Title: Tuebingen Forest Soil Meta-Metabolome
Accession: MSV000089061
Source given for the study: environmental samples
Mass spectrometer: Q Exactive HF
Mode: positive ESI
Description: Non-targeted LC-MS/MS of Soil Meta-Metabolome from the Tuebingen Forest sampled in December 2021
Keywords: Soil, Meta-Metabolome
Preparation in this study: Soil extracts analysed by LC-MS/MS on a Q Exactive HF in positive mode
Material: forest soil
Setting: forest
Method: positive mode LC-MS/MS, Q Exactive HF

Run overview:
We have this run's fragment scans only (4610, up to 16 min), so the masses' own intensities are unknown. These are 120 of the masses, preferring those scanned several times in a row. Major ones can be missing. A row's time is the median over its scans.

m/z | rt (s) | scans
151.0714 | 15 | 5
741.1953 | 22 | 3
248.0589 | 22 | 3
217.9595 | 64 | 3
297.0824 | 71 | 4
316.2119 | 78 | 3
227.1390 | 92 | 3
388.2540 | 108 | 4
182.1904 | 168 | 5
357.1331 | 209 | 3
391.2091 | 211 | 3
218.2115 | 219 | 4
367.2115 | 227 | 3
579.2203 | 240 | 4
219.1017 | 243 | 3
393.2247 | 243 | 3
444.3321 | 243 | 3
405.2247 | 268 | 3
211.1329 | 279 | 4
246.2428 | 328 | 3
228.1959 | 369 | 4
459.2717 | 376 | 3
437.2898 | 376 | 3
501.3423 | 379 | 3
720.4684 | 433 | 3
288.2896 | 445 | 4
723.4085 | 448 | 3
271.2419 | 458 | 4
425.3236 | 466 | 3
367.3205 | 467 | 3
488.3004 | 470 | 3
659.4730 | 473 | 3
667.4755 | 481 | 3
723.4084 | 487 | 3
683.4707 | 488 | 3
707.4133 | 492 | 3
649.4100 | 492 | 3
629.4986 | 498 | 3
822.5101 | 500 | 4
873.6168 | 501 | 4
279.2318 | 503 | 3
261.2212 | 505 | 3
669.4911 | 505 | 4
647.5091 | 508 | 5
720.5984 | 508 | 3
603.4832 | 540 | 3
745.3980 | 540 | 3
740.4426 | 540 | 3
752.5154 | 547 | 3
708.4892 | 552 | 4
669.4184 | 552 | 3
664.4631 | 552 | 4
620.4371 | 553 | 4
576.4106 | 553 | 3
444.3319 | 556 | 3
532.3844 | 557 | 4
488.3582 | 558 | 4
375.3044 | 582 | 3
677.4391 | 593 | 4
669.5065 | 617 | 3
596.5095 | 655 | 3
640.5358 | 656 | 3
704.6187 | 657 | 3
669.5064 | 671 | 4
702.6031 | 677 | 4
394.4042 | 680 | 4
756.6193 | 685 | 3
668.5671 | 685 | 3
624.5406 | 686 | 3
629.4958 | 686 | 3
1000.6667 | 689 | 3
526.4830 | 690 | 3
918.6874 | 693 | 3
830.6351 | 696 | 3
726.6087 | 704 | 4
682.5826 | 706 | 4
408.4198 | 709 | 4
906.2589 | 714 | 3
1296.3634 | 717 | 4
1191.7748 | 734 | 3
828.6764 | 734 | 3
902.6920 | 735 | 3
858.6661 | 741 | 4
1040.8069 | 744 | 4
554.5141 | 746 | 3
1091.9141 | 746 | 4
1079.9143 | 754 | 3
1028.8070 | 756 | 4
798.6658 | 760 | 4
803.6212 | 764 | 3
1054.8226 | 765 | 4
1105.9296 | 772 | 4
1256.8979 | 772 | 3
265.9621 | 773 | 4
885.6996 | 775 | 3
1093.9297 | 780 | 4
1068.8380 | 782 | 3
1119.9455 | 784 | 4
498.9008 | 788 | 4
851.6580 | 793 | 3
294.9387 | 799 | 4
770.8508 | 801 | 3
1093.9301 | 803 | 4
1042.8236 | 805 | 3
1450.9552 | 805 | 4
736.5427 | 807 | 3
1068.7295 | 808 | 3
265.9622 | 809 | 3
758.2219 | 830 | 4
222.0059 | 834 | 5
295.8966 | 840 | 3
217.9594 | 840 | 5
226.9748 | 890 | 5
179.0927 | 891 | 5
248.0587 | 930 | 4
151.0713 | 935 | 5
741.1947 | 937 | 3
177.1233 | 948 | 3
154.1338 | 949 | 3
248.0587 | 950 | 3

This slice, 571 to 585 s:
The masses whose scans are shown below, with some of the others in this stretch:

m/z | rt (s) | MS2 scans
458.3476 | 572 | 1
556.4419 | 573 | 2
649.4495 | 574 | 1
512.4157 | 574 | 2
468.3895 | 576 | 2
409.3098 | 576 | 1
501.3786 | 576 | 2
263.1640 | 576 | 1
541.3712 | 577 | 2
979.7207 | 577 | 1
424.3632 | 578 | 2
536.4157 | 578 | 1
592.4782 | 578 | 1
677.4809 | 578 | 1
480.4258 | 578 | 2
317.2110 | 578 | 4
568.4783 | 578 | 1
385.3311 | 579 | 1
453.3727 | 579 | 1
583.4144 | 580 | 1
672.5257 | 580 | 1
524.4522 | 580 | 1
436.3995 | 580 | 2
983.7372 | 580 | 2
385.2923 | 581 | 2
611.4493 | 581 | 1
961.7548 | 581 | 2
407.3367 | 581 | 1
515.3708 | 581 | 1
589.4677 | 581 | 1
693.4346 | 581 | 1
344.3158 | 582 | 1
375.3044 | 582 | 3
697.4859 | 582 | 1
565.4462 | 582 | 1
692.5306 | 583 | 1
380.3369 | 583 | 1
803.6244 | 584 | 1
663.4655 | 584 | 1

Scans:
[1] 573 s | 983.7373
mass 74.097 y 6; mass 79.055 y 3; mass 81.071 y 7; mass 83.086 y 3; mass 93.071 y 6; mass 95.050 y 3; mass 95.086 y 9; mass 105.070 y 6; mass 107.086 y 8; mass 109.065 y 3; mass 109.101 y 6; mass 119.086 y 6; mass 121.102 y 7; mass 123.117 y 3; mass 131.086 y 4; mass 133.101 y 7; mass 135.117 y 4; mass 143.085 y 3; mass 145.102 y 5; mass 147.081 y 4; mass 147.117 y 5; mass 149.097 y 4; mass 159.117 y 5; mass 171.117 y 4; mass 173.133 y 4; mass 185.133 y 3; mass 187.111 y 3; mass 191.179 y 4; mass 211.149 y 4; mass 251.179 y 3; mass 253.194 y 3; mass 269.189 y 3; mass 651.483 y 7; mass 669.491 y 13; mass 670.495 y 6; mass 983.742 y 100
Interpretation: By mass alone: 171.117 C13H15+, 149.097 C10H13O+, 143.085 C11H11+, 131.086 C10H11+, 119.086 C9H11+, 109.101 C8H13+, 109.065 C7H9O+, 107.086 C8H11+, 105.070 C8H9+, 95.086 C7H11+, 95.050 C6H7O+, 83.086 C6H11+.

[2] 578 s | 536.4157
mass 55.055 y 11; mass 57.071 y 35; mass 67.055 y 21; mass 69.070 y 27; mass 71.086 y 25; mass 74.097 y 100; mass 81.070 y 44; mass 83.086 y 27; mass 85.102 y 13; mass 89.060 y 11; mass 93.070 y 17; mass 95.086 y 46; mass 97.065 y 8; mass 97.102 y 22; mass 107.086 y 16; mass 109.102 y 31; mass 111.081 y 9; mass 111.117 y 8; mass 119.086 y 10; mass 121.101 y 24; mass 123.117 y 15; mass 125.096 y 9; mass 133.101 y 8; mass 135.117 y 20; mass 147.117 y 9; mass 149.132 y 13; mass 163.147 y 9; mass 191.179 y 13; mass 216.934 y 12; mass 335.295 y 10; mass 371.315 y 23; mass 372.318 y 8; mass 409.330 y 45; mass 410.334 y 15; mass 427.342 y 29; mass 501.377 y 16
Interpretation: Ion formula C28H58NO8+; adduct and structure open.
Fragment ions: 55.055 C4H7+; 57.071 C4H9+; 67.055 C5H7+; 69.070 C5H9+; 71.086 C5H11+; 81.070 C6H9+; 83.086 C6H11+; 85.102 C6H13+; 93.070 C7H9+; 95.086 C7H11+; 97.065 C6H9O+; 97.102 C7H13+; 107.086 C8H11+; 109.102 C8H13+; 111.081 C7H11O+; 111.117 C8H15+; 119.086 C9H11+; 125.096 C8H13O+; 149.132 C11H17+; 163.147 C12H19+; 191.179 C14H23+; 371.315 C22H43O4+; 427.342 C25H47O5+

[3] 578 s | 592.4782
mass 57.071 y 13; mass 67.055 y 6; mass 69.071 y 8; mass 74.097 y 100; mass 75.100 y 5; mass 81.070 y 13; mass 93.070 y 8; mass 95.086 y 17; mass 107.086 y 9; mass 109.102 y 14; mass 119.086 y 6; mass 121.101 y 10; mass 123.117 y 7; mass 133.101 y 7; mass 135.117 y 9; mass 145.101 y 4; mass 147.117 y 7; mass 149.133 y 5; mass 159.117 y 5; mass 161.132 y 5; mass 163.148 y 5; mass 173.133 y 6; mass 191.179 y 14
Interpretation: Best ion formula, uncertain: C32H66NO8+. Another ion of the same compound would help confirm this.
Fragment ions: 57.071 C4H9+; 67.055 C5H7+; 69.071 C5H9+; 74.097 C4H12N+; 81.070 C6H9+; 93.070 C7H9+; 95.086 C7H11+; 107.086 C8H11+; 109.102 C8H13+; 119.086 C9H11+; 149.133 C11H17+; 161.132 C12H17+; 163.148 C12H19+; 173.133 C13H17+; 191.179 C14H23+

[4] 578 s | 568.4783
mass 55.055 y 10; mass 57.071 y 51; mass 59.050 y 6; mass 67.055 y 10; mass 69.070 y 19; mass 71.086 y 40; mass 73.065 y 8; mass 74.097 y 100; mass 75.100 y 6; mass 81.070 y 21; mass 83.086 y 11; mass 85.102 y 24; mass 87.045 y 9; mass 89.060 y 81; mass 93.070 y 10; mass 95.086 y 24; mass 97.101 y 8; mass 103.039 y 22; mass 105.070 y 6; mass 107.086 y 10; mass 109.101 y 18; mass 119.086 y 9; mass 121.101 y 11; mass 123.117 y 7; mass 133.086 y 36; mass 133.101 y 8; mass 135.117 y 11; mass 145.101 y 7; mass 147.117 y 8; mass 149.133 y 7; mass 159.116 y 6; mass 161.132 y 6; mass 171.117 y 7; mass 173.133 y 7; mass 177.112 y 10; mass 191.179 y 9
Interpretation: Ion formula C30H66NO8+; adduct and structure open. A better scan would help confirm this.
Fragment ions: 55.055 C4H7+; 57.071 C4H9+; 59.050 C3H7O+; 67.055 C5H7+; 69.070 C5H9+; 71.086 C5H11+; 73.065 C4H9O+; 81.070 C6H9+; 83.086 C6H11+; 85.102 C6H13+; 87.045 C4H7O2+; 93.070 C7H9+; 95.086 C7H11+; 97.101 C7H13+; 103.039 C4H7O3+; 105.070 C8H9+; 107.086 C8H11+; 109.101 C8H13+; 119.086 C9H11+; 149.133 C11H17+; 161.132 C12H17+; 171.117 C13H15+; 173.133 C13H17+; 191.179 C14H23+

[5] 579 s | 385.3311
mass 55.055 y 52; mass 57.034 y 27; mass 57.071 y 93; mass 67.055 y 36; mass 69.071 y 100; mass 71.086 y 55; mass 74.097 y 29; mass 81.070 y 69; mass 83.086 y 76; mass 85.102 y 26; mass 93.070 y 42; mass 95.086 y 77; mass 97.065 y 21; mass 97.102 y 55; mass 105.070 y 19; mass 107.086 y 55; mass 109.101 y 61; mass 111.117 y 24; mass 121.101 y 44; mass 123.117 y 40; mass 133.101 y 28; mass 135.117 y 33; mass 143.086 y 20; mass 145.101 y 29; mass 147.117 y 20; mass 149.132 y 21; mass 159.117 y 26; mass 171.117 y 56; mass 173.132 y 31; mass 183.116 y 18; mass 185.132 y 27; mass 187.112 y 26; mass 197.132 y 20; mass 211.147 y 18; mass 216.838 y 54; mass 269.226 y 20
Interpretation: C23H45O4+; most likely C23H44O4 as [M+H]+. No structure assigned.
Fragment ions: 55.055 C4H7+; 57.034 C3H5O+; 57.071 C4H9+; 67.055 C5H7+; 69.071 C5H9+; 71.086 C5H11+; 81.070 C6H9+; 83.086 C6H11+; 85.102 C6H13+; 93.070 C7H9+; 95.086 C7H11+; 97.065 C6H9O+; 97.102 C7H13+; 105.070 C8H9+; 107.086 C8H11+; 109.101 C8H13+; 111.117 C8H15+; 143.086 C11H11+; 149.132 C11H17+; 171.117 C13H15+; 173.132 C13H17+; 185.132 C14H17+; 269.226 C20H29+

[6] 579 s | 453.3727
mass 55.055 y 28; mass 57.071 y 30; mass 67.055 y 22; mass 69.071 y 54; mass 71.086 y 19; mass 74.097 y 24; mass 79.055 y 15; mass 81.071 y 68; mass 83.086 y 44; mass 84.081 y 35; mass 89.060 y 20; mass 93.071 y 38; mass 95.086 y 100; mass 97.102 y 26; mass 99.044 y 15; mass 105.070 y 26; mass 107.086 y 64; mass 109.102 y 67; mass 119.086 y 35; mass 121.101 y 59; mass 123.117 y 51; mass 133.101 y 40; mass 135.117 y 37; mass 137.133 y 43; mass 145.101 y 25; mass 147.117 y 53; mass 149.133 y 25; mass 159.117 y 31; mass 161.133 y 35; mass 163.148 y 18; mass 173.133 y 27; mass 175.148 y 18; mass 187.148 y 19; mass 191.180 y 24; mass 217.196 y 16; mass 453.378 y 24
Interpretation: By mass alone: 173.133 C13H17+, 163.148 C12H19+, 161.133 C12H17+, 149.133 C11H17+, 137.133 C10H17+, 119.086 C9H11+, 109.102 C8H13+, 107.086 C8H11+, 105.070 C8H9+, 99.044 C5H7O2+, 97.102 C7H13+, 95.086 C7H11+, 89.060 C4H9O2+, 79.055 C6H7+. Often a marker: 89.060 (polyethylene glycol unit); isomers are possible.

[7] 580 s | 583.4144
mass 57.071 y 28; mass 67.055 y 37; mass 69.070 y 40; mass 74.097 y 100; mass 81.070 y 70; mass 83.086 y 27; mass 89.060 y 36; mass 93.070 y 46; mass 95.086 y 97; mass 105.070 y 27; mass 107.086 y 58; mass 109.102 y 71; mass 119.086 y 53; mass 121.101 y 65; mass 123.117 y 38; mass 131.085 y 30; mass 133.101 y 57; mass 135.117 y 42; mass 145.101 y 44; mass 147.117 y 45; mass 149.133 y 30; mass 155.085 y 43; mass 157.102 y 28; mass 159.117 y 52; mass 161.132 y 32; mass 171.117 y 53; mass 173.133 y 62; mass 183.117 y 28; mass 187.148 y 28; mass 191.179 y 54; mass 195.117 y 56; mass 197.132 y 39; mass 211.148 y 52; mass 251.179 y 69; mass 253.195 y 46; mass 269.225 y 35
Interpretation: Best ion formula, uncertain: C40H55O3+. Another ion of the same compound would help confirm this.
Fragment ions: 57.071 C4H9+; 67.055 C5H7+; 69.070 C5H9+; 81.070 C6H9+; 83.086 C6H11+; 93.070 C7H9+; 95.086 C7H11+; 105.070 C8H9+; 107.086 C8H11+; 109.102 C8H13+; 119.086 C9H11+; 131.085 C10H11+; 149.133 C11H17+; 155.085 C12H11+; 157.102 C12H13+; 161.132 C12H17+; 171.117 C13H15+; 173.133 C13H17+; 183.117 C14H15+; 187.148 C14H19+; 191.179 C14H23+; 195.117 C15H15+; 197.132 C15H17+; 211.148 C16H19+; 251.179 C19H23+; 253.195 C19H25+

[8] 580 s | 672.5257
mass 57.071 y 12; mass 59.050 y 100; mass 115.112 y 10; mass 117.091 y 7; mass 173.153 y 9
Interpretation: C34H74NO11+; most likely C34H70O11 as [M+NH4]+. No structure assigned.
Fragment ions: 57.071 C4H9+; 59.050 C3H7O+; 115.112 C7H15O+; 117.091 C6H13O2+; 173.153 C10H21O2+
Possible structures for C34H70O11 [M+NH4]+ (probability): CCCCOC(C)COC(C)COC(C)COC(C)COC(C)COC(C)COC(C)COC(C)COC(C)COC(C)CO (0.20); CCCCOCC(C)OCC(C)OCC(C)OCC(C)OCC(C)OCC(C)OCC(C)OCC(C)OCC(C)OCC(C)O (in silico) (0.18); none of these (0.62)

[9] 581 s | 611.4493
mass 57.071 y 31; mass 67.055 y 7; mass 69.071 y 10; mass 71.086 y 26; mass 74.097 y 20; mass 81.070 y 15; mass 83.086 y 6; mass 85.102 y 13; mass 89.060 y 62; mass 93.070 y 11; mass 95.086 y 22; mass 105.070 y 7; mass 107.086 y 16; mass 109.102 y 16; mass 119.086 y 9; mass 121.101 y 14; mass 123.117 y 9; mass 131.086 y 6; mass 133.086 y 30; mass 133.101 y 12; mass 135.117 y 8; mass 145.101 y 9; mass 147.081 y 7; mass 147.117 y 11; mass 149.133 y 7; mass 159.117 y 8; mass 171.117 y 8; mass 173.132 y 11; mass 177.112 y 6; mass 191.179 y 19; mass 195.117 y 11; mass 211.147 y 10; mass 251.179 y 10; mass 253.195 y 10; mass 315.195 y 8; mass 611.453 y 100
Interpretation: By mass alone: 173.132 C13H17+, 171.117 C13H15+, 149.133 C11H17+, 131.086 C10H11+, 119.086 C9H11+, 109.102 C8H13+, 107.086 C8H11+, 105.070 C8H9+, 95.086 C7H11+, 93.070 C7H9+, 89.060 C4H9O2+, 85.102 C6H13+, 81.070 C6H9+. Often a marker: 89.060 (polyethylene glycol unit); isomers are possible.

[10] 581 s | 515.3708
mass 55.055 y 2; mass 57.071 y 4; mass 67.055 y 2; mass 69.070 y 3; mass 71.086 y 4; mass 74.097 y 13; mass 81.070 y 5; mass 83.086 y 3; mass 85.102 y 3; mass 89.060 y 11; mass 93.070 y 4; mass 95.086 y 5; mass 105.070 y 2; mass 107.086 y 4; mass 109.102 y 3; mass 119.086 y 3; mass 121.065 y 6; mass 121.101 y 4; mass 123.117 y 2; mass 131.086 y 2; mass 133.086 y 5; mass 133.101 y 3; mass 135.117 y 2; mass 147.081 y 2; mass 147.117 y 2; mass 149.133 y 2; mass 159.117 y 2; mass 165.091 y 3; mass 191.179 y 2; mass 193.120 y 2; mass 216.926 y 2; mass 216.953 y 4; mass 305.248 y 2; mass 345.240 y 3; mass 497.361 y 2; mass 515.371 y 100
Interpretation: Best ion formula, uncertain: C30H52NaO5+. The call may need more than this one scan.
Fragment ions: 55.055 C4H7+; 57.071 C4H9+; 67.055 C5H7+; 69.070 C5H9+; 71.086 C5H11+; 81.070 C6H9+; 83.086 C6H11+; 85.102 C6H13+; 93.070 C7H9+; 95.086 C7H11+; 105.070 C8H9+; 107.086 C8H11+; 109.102 C8H13+; 119.086 C9H11+; 121.065 C8H9O+; 131.086 C10H11+; 147.081 C10H11O+; 149.133 C11H17+; 165.091 C10H13O2+; 191.179 C14H23+; 193.120 C10H18NaO2+; 305.248 C20H33O2+; 345.240 C20H34NaO3+; 497.361 C30H50NaO4+; 515.371 C30H52NaO5+ (precursor)
Possible structures for C30H52O5 [M+Na]+ (probability): CC(C)=CCCC(C)=CCCC(C)(O)C1CCC(C2(C)CCC(C3(C)CCC(C(C)(C)O)O3)O2)O1 (0.08); Teurilene, CC(C)=CCCC(C)(O)C1CCC(C)(C2CCC(C3(C)CCC(C(C)(O)CCC=C(C)C)O3)O2)O1 (0.03); none of these (0.89)

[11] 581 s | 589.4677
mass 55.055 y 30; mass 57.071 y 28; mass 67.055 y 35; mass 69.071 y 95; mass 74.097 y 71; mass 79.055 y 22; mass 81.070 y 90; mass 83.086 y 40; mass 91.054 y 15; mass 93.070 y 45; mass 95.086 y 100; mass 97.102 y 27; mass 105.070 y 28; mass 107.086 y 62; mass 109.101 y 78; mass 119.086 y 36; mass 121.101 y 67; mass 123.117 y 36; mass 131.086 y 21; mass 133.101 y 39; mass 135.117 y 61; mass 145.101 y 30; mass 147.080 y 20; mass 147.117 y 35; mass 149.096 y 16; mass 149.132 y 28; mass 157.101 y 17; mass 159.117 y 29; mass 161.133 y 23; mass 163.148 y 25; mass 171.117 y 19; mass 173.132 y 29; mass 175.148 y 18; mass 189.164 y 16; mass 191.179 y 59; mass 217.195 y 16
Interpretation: By mass alone: 173.132 C13H17+, 171.117 C13H15+, 163.148 C12H19+, 161.133 C12H17+, 157.101 C12H13+, 149.132 C11H17+, 149.096 C10H13O+, 131.086 C10H11+, 119.086 C9H11+, 109.101 C8H13+, 107.086 C8H11+, 105.070 C8H9+, 97.102 C7H13+, 95.086 C7H11+, 93.070 C7H9+, 91.054 C7H7+, 83.086 C6H11+, 81.070 C6H9+, 79.055 C6H7+. Often a marker: 91.054 (benzyl or tropylium); isomers are possible.

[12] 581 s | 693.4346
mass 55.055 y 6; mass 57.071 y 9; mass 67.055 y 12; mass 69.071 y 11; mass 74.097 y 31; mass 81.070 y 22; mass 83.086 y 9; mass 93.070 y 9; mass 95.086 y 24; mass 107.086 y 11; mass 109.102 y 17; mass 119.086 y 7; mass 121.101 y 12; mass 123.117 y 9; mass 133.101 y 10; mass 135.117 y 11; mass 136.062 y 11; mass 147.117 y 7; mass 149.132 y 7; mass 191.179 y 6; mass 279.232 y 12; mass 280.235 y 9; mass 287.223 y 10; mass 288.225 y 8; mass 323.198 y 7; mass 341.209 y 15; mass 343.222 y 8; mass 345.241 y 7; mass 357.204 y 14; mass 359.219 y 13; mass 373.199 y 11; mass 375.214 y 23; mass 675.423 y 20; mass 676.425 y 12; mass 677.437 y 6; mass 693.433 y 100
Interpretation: By mass alone: 149.132 C11H17+, 136.062 C5H6N5+, 119.086 C9H11+, 109.102 C8H13+, 107.086 C8H11+, 95.086 C7H11+, 93.070 C7H9+, 83.086 C6H11+. Often a marker: 136.062 (protonated adenine); isomers are possible.

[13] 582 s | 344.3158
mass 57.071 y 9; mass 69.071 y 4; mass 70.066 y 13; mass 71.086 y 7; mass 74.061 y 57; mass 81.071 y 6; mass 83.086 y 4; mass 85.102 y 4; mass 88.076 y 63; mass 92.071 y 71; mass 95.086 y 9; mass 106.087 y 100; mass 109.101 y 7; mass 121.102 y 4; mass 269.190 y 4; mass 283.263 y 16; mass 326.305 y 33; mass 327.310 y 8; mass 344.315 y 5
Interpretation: Likely N,N-bis(2-hydroxyethyl)hexadecanamide, CCCCCCCCCCCCCCCC(=O)N(CCO)CCO or a close isomer (C20H41NO3, [M+H]+). Likely class: Fatty Acyls.
Fragment ions: 57.071 C4H9+; 69.071 C5H9+; 70.066 C4H8N+; 71.086 C5H11+; 74.061 C3H8NO+; 81.071 C6H9+; 83.086 C6H11+; 85.102 C6H13+; 88.076 C4H10NO+; 92.071 C3H10NO2+; 95.086 C7H11+; 106.087 C4H12NO2+; 109.101 C8H13+; 283.263 C18H35O2+; 326.305 C20H40NO2+; 344.315 C20H42NO3+ (precursor)

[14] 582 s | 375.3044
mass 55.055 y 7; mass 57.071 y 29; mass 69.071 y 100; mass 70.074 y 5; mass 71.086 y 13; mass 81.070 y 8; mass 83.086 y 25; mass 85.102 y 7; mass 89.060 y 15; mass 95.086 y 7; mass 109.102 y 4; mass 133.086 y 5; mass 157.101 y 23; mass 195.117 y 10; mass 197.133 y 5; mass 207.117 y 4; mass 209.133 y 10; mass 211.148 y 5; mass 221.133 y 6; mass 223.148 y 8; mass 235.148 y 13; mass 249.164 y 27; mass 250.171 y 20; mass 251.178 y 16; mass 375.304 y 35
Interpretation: Ion formula C28H39+; adduct and structure open.
Fragment ions: 55.055 C4H7+; 57.071 C4H9+; 69.071 C5H9+; 71.086 C5H11+; 81.070 C6H9+; 83.086 C6H11+; 85.102 C6H13+; 95.086 C7H11+; 109.102 C8H13+; 157.101 C12H13+; 195.117 C15H15+; 197.133 C15H17+; 207.117 C16H15+; 209.133 C16H17+; 211.148 C16H19+; 221.133 C17H17+; 223.148 C17H19+; 235.148 C18H19+; 249.164 C19H21+; 375.304 C28H39+ (precursor)

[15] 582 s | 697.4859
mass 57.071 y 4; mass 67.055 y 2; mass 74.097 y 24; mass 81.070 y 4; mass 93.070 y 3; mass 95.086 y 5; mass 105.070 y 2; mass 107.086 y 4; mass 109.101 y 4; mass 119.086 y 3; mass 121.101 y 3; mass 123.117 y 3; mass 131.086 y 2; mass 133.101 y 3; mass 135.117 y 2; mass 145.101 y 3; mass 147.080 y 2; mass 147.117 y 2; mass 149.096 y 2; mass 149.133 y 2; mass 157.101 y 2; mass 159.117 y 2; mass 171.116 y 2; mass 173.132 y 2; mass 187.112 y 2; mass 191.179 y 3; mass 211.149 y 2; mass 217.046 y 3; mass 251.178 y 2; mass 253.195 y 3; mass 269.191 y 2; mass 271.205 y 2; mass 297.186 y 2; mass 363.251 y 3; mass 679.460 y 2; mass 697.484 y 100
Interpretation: By mass alone: 173.132 C13H17+, 157.101 C12H13+, 149.133 C11H17+, 149.096 C10H13O+, 147.080 C10H11O+, 131.086 C10H11+, 119.086 C9H11+, 109.101 C8H13+, 107.086 C8H11+, 105.070 C8H9+, 95.086 C7H11+, 93.070 C7H9+, 81.070 C6H9+.

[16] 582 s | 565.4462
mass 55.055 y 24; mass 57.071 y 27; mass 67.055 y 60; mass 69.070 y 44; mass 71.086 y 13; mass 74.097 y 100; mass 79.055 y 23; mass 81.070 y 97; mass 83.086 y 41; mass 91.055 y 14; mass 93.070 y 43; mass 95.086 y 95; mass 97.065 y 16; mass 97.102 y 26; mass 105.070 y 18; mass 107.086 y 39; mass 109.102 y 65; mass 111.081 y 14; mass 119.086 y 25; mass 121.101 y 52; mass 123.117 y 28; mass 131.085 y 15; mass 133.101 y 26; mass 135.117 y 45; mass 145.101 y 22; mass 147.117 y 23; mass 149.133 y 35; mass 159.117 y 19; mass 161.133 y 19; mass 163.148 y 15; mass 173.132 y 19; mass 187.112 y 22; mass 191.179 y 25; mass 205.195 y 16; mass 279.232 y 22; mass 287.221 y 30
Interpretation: Best ion formula, uncertain: C34H61O6+.
Fragment ions: 55.055 C4H7+; 57.071 C4H9+; 67.055 C5H7+; 69.070 C5H9+; 71.086 C5H11+; 79.055 C6H7+; 81.070 C6H9+; 83.086 C6H11+; 91.055 C7H7+; 93.070 C7H9+; 95.086 C7H11+; 97.065 C6H9O+; 97.102 C7H13+; 105.070 C8H9+; 107.086 C8H11+; 109.102 C8H13+; 111.081 C7H11O+; 119.086 C9H11+; 131.085 C10H11+; 149.133 C11H17+; 161.133 C12H17+; 163.148 C12H19+; 173.132 C13H17+; 187.112 C13H15O+; 191.179 C14H23+; 205.195 C15H25+; 279.232 C18H31O2+; 287.221 C16H31O4+

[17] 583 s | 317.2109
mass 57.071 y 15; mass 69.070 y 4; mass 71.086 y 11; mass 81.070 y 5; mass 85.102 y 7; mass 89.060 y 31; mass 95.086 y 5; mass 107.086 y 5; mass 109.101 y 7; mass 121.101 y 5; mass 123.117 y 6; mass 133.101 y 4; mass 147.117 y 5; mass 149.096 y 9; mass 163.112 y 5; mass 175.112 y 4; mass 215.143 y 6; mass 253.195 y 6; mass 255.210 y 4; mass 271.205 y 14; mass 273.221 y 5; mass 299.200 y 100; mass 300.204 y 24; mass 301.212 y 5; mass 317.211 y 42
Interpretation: Ion formula C20H29O3+; adduct and structure open.
Fragment ions: 57.071 C4H9+; 69.070 C5H9+; 71.086 C5H11+; 81.070 C6H9+; 85.102 C6H13+; 95.086 C7H11+; 107.086 C8H11+; 109.101 C8H13+; 149.096 C10H13O+; 163.112 C11H15O+; 175.112 C12H15O+; 215.143 C15H19O+; 253.195 C19H25+; 255.210 C19H27+; 271.205 C19H27O+; 299.200 C20H27O2+; 317.211 C20H29O3+ (precursor)

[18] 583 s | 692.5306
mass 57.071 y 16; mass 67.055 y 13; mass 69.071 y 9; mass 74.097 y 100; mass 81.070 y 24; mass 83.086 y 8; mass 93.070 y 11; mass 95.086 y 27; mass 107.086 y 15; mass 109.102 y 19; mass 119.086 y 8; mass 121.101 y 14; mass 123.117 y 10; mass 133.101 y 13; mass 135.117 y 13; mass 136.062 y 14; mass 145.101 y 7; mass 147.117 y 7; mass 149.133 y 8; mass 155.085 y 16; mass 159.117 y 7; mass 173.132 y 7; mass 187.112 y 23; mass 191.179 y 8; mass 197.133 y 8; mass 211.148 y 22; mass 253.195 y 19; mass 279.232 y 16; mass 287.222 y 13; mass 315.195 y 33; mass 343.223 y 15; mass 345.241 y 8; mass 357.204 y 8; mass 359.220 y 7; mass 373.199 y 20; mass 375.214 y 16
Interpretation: By mass alone: 173.132 C13H17+, 155.085 C12H11+, 149.133 C11H17+, 136.062 C5H6N5+, 119.086 C9H11+, 109.102 C8H13+, 107.086 C8H11+, 95.086 C7H11+, 93.070 C7H9+, 83.086 C6H11+, 81.070 C6H9+.

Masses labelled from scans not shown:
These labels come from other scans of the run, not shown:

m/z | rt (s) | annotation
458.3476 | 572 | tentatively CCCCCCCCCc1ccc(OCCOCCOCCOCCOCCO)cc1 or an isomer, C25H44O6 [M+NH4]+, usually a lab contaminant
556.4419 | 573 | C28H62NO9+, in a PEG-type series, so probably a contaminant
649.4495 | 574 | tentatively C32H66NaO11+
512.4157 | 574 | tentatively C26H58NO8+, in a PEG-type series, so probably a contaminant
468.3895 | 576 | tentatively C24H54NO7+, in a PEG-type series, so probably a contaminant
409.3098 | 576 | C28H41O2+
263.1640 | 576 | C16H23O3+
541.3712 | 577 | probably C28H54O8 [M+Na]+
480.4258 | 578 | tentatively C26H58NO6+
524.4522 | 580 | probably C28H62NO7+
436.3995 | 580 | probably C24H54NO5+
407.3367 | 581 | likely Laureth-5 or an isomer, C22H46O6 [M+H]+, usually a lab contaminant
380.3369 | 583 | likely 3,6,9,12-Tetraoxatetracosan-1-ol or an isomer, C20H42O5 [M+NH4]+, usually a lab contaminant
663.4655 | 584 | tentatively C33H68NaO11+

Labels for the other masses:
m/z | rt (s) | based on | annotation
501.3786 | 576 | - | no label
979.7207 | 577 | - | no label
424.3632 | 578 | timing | probably [M+NH4]+ of the molecule that gives 407.3367 (likely Laureth-5 or an isomer), usually a lab contaminant
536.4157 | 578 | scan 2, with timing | probably [M+NH4]+ of the molecule that gives 541.3712 (C28H54O8)
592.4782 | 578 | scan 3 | tentatively C32H66NO8+
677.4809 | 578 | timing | probably [M+Na]+ of the molecule that gives 672.5257 (C34H70O11), in a PEG-type series, so probably a contaminant
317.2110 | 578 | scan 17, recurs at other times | C20H29O3+ (perhaps background, or a peak's tail)
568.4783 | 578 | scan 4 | probably C30H66NO8+
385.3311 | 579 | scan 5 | probably C23H44O4 [M+H]+
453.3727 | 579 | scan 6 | no label
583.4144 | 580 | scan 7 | tentatively C40H55O3+
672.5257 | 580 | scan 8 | probably C34H70O11 [M+NH4]+, in a PEG-type series, so probably a contaminant
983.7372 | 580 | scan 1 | no label
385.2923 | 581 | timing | probably [M+Na]+ of the molecule that gives 380.3369 (likely 3,6,9,12-Tetraoxatetracosan-1-ol or an isomer), usually a lab contaminant
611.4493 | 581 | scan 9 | no label
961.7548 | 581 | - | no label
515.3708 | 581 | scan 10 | tentatively C30H52NaO5+
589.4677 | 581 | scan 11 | no label
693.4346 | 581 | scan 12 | no label
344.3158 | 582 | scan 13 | likely N,N-bis(2-hydroxyethyl)hexadecanamide or an isomer, C20H41NO3 [M+H]+, usually a lab contaminant
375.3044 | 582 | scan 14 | C28H39+
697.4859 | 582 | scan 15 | no label
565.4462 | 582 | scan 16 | tentatively C34H61O6+
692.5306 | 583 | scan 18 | no label
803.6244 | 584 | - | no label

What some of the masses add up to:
- At 577 s, 2 masses probably come from one molecule, C28H54O8: 541.3712 [M+Na]+ and 536.4157 [M+NH4]+.
- At 580 s, 2 masses probably come from one molecule, C34H70O11, in a PEG-type series, so probably a contaminant: 672.5257 [M+NH4]+ and 677.4809 [M+Na]+.
- At 581 s, 2 masses probably come from one molecule, likely Laureth-5 or an isomer (C22H46O6), usually a lab contaminant: 407.3367 [M+H]+ and 424.3632 [M+NH4]+.
- At 583 s, 2 masses probably come from one molecule, likely 3,6,9,12-Tetraoxatetracosan-1-ol or an isomer (C20H42O5), usually a lab contaminant: 380.3369 [M+NH4]+ and 385.2923 [M+Na]+.